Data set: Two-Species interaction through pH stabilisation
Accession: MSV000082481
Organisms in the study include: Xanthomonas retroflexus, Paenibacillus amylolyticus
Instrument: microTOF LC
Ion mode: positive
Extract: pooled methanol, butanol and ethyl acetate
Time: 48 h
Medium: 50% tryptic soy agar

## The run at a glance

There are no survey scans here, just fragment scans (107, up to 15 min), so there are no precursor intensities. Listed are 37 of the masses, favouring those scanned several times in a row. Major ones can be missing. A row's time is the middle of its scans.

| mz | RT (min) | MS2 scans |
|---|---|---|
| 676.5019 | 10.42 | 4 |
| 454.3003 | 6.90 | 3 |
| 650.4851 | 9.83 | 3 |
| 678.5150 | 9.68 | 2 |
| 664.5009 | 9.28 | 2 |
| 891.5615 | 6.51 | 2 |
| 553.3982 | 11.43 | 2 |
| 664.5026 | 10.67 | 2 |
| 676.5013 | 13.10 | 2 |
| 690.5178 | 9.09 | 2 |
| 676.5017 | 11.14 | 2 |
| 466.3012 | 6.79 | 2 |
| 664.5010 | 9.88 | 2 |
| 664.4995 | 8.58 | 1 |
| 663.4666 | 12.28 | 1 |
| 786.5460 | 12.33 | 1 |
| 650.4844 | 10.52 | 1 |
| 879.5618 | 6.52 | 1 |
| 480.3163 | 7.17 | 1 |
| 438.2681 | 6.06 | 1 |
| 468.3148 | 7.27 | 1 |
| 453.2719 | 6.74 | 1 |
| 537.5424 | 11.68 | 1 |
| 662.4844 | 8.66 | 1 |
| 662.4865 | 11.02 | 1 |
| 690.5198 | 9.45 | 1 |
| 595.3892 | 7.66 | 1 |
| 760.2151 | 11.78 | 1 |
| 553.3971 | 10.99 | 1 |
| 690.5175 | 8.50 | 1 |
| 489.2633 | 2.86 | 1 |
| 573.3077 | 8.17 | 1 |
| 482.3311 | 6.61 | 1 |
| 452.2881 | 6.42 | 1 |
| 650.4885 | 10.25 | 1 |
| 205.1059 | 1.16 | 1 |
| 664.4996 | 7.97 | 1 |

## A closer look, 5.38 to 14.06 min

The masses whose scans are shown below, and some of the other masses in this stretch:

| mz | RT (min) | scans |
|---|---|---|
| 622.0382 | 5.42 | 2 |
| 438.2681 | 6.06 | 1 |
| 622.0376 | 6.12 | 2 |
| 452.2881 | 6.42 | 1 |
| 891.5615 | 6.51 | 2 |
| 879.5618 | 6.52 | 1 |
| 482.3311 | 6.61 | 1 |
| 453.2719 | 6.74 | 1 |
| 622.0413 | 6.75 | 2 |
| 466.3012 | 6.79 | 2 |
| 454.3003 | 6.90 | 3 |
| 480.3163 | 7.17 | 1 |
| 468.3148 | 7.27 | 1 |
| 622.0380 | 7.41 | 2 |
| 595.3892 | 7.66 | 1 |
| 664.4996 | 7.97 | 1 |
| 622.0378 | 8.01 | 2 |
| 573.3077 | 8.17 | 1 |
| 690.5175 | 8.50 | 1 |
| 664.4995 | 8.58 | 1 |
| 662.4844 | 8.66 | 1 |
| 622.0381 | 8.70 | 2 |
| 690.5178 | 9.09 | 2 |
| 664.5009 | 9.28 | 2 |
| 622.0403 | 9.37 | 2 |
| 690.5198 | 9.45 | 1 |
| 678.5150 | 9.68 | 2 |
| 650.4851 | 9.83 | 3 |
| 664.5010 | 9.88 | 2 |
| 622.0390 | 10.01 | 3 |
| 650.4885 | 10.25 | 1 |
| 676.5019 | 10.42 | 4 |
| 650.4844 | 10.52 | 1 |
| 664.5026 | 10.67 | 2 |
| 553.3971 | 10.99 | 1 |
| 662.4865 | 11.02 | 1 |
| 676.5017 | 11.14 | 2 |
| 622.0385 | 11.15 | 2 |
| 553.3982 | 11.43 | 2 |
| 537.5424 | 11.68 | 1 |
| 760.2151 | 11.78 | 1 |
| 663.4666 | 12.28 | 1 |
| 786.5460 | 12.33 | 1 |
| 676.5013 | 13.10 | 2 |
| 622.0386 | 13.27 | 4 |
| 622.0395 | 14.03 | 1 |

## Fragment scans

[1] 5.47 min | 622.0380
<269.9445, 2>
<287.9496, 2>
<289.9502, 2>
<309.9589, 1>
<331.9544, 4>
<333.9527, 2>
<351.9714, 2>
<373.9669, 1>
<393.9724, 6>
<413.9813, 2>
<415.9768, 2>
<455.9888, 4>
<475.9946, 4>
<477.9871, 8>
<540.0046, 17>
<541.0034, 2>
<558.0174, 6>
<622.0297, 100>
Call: Likely inorganic or metal-containing ion. A better scan would help confirm this. (p = 0.78)

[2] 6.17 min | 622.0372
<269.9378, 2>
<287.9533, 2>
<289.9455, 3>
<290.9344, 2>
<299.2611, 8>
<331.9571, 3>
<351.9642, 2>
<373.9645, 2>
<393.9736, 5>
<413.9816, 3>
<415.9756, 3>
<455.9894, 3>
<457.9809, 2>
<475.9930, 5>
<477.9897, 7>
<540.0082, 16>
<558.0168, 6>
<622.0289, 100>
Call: Likely inorganic or metal-containing ion. A better scan would help confirm this. (p = 0.77)

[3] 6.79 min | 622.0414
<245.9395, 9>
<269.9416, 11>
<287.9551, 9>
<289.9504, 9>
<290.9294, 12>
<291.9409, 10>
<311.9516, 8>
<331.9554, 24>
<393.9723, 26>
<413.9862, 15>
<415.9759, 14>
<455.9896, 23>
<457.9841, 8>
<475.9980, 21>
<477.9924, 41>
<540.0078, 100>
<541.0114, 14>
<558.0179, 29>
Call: Likely inorganic or metal-containing ion. A better scan would help confirm this. (p = 0.77)

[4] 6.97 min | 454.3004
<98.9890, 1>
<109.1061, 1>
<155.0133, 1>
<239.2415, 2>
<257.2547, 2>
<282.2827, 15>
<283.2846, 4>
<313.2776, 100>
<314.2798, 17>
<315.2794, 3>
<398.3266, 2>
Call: Probably LPE 16:0, C21H44NO7P, as [M+H]+. (p = 0.84).
Peak assignments: 313.2776 C19H37O3+; 282.2827 C18H36NO+

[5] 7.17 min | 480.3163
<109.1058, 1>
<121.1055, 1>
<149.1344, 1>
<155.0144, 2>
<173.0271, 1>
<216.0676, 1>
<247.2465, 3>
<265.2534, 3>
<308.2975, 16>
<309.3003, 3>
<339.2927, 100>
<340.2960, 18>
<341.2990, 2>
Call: Tentatively the lipid LPE 18:1 (C23H46NO7P, [M+H]+). (p = 0.62).
Peak assignments: 339.2927 C21H39O3+; 308.2975 C20H38NO+

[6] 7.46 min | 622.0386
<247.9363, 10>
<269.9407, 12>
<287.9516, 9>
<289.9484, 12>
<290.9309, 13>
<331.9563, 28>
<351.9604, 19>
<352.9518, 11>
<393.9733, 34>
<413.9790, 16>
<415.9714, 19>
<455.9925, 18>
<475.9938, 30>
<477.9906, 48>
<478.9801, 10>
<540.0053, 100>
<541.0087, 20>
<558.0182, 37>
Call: Likely inorganic or metal-containing ion. A better scan would help confirm this. (p = 0.78)

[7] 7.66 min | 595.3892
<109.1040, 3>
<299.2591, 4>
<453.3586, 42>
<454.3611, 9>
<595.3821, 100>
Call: Tentative composition C31H56NaO9+. Another ion of the same compound would help confirm this. (p = 0.64).
Peak assignments: 595.3821 C31H56NaO9+ (precursor); 299.2591 C18H35O3+

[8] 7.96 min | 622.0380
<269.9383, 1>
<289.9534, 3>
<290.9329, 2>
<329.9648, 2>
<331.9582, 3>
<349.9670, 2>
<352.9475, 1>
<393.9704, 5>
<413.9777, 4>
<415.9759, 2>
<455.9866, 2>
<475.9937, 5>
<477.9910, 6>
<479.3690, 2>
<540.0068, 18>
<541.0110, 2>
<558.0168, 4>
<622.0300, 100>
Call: Likely inorganic or metal-containing ion. A better scan would help confirm this. (p = 0.78)

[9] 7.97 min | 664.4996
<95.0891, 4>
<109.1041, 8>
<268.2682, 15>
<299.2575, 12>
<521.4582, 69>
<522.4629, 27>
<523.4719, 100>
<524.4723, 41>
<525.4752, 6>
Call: Probably PE 30:0, C35H70NO8P, as [M+H]+. A better scan would help confirm this. (p = 0.75).
Peak assignments: 523.4719 C33H63O4+; 521.4582 C33H61O4+; 299.2575 C18H35O3+

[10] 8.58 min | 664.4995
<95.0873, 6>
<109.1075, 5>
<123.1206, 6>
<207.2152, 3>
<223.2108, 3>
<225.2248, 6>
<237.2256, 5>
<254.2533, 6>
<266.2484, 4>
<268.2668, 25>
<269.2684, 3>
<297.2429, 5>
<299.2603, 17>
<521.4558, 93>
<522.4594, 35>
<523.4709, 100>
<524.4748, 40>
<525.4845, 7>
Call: Tentative composition C35H71NO8P+. A better scan would help confirm this. (p = 0.78).
Peak assignments: 523.4709 C33H63O4+; 299.2603 C18H35O3+; 297.2429 C18H33O3+; 268.2668 C17H34NO+; 225.2248 C15H29O+; 95.0873 C7H11+

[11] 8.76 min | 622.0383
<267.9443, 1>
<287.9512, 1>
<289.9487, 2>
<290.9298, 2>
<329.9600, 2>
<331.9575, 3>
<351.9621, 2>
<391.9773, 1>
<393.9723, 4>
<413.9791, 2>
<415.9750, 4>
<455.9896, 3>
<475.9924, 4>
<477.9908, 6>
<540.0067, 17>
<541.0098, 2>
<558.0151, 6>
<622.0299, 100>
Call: Likely inorganic or metal-containing ion. A better scan would help confirm this. (p = 0.78)

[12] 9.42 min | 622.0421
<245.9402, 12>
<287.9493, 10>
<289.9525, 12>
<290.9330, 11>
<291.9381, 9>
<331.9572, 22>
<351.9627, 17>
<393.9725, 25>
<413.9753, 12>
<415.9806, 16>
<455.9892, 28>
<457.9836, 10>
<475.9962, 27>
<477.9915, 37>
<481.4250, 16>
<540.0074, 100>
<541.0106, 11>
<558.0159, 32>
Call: Likely inorganic or metal-containing ion. A better scan would help confirm this. (p = 0.78)

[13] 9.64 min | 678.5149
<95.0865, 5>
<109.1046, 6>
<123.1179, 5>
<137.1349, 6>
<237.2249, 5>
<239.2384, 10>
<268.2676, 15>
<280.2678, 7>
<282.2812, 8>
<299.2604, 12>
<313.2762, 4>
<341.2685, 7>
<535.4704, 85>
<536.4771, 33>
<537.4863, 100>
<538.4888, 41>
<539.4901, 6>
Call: Tentative composition C36H73NO8P+. A better scan would help confirm this. (p = 0.79).
Peak assignments: 341.2685 C20H37O4+; 313.2762 C19H37O3+; 299.2604 C18H35O3+; 282.2812 C18H36NO+; 280.2678 C18H34NO+; 268.2676 C17H34NO+; 239.2384 C16H31O+; 237.2249 C16H29O+; 137.1349 C10H17+; 123.1179 C9H15+; 95.0865 C7H11+

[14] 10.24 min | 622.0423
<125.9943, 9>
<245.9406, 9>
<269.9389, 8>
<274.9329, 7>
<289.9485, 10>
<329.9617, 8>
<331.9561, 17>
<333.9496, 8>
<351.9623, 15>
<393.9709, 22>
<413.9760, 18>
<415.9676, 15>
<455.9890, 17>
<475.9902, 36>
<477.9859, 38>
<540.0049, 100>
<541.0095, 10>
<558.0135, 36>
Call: Likely inorganic or metal-containing ion. A better scan would help confirm this. (p = 0.78)

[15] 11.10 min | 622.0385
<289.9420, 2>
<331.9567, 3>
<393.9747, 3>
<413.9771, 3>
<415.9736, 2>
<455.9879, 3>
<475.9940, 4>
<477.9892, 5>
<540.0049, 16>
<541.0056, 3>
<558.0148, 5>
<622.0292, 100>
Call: Likely inorganic or metal-containing ion. A better scan would help confirm this. (p = 0.78)

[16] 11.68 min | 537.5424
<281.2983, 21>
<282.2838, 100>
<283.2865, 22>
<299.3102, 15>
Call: Likely N-[2-(hexadecanoylamino)ethyl]hexadecanamide, CCCCCCCCCCCCCCCC(=O)NCCNC(=O)CCCCCCCCCCCCCCC or a close isomer (C34H68N2O2, [M+H]+). (p = 0.72). Likely class: Fatty Acyls.
Peak assignments: 299.3102 C18H39N2O+; 282.2838 C18H36NO+; 281.2983 C18H37N2+

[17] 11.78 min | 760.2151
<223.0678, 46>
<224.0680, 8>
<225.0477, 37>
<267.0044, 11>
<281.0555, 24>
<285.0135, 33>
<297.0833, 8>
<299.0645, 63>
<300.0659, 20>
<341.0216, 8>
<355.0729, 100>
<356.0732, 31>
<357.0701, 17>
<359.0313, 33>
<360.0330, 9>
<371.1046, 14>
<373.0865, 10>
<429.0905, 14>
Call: Likely siloxane background ion. (p = 0.95)

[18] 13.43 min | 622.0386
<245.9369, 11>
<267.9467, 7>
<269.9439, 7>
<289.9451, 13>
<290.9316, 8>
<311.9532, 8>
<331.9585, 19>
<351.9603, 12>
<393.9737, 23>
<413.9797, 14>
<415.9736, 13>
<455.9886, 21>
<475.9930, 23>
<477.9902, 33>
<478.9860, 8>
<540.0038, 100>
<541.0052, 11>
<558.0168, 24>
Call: Likely inorganic or metal-containing ion. A better scan would help confirm this. (p = 0.77)

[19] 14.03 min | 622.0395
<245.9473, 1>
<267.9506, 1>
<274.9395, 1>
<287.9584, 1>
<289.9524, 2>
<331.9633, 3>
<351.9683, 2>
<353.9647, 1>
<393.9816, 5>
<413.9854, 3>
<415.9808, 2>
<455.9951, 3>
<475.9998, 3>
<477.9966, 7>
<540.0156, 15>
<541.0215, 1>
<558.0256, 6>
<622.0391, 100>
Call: Likely inorganic or metal-containing ion. (p = 0.80)

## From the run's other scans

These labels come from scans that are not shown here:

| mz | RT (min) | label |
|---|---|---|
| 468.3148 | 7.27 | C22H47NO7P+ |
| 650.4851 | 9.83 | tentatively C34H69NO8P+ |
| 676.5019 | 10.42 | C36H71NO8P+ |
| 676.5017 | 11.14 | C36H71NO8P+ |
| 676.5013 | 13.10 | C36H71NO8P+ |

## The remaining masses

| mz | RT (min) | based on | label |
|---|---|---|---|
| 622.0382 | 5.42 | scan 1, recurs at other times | probably an inorganic or metal-containing ion (perhaps background, or a peak's tail) |
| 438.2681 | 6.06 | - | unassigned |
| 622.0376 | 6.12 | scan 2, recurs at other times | probably an inorganic or metal-containing ion (perhaps background, or a peak's tail) |
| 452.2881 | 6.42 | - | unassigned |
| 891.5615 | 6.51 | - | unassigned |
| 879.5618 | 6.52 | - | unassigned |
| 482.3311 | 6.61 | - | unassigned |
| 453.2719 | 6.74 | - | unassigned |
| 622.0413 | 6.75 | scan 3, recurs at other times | probably an inorganic or metal-containing ion (perhaps background, or a peak's tail) |
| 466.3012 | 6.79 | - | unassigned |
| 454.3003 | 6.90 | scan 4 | likely LPE 16:0, C21H44NO7P [M+H]+ |
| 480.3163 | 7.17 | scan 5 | tentatively LPE 18:1, C23H46NO7P [M+H]+ |
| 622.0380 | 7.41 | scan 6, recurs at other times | probably an inorganic or metal-containing ion (perhaps background, or a peak's tail) |
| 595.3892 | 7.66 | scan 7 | tentatively C31H56NaO9+ |
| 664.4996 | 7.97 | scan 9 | likely PE 30:0, C35H70NO8P [M+H]+ |
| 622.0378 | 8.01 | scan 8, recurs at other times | probably an inorganic or metal-containing ion (perhaps background, or a peak's tail) |
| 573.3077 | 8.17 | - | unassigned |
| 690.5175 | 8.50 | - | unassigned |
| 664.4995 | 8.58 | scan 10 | tentatively C35H71NO8P+ |
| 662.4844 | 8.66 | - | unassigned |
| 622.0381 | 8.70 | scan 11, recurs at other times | probably an inorganic or metal-containing ion (perhaps background, or a peak's tail) |
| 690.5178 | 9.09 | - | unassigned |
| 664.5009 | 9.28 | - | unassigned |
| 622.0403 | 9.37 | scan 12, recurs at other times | probably an inorganic or metal-containing ion (perhaps background, or a peak's tail) |
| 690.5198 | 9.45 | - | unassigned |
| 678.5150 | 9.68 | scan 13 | tentatively C36H73NO8P+ |
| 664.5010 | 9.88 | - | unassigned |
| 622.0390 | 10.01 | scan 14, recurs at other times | probably an inorganic or metal-containing ion (perhaps background, or a peak's tail) |
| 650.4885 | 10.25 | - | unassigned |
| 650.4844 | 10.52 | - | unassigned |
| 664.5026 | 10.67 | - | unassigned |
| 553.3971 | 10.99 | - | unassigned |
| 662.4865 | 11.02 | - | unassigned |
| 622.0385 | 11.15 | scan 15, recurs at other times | probably an inorganic or metal-containing ion (perhaps background, or a peak's tail) |
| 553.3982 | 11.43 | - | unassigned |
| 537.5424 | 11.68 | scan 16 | likely N-[2-(hexadecanoylamino)ethyl]hexadecanamide or an isomer, C34H68N2O2 [M+H]+, usually a lab contaminant |
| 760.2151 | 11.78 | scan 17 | probably a siloxane background ion |
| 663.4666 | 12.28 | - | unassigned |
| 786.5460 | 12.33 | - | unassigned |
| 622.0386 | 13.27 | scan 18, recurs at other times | probably an inorganic or metal-containing ion (perhaps background, or a peak's tail) |
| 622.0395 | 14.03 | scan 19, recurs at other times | probably an inorganic or metal-containing ion (perhaps background, or a peak's tail) |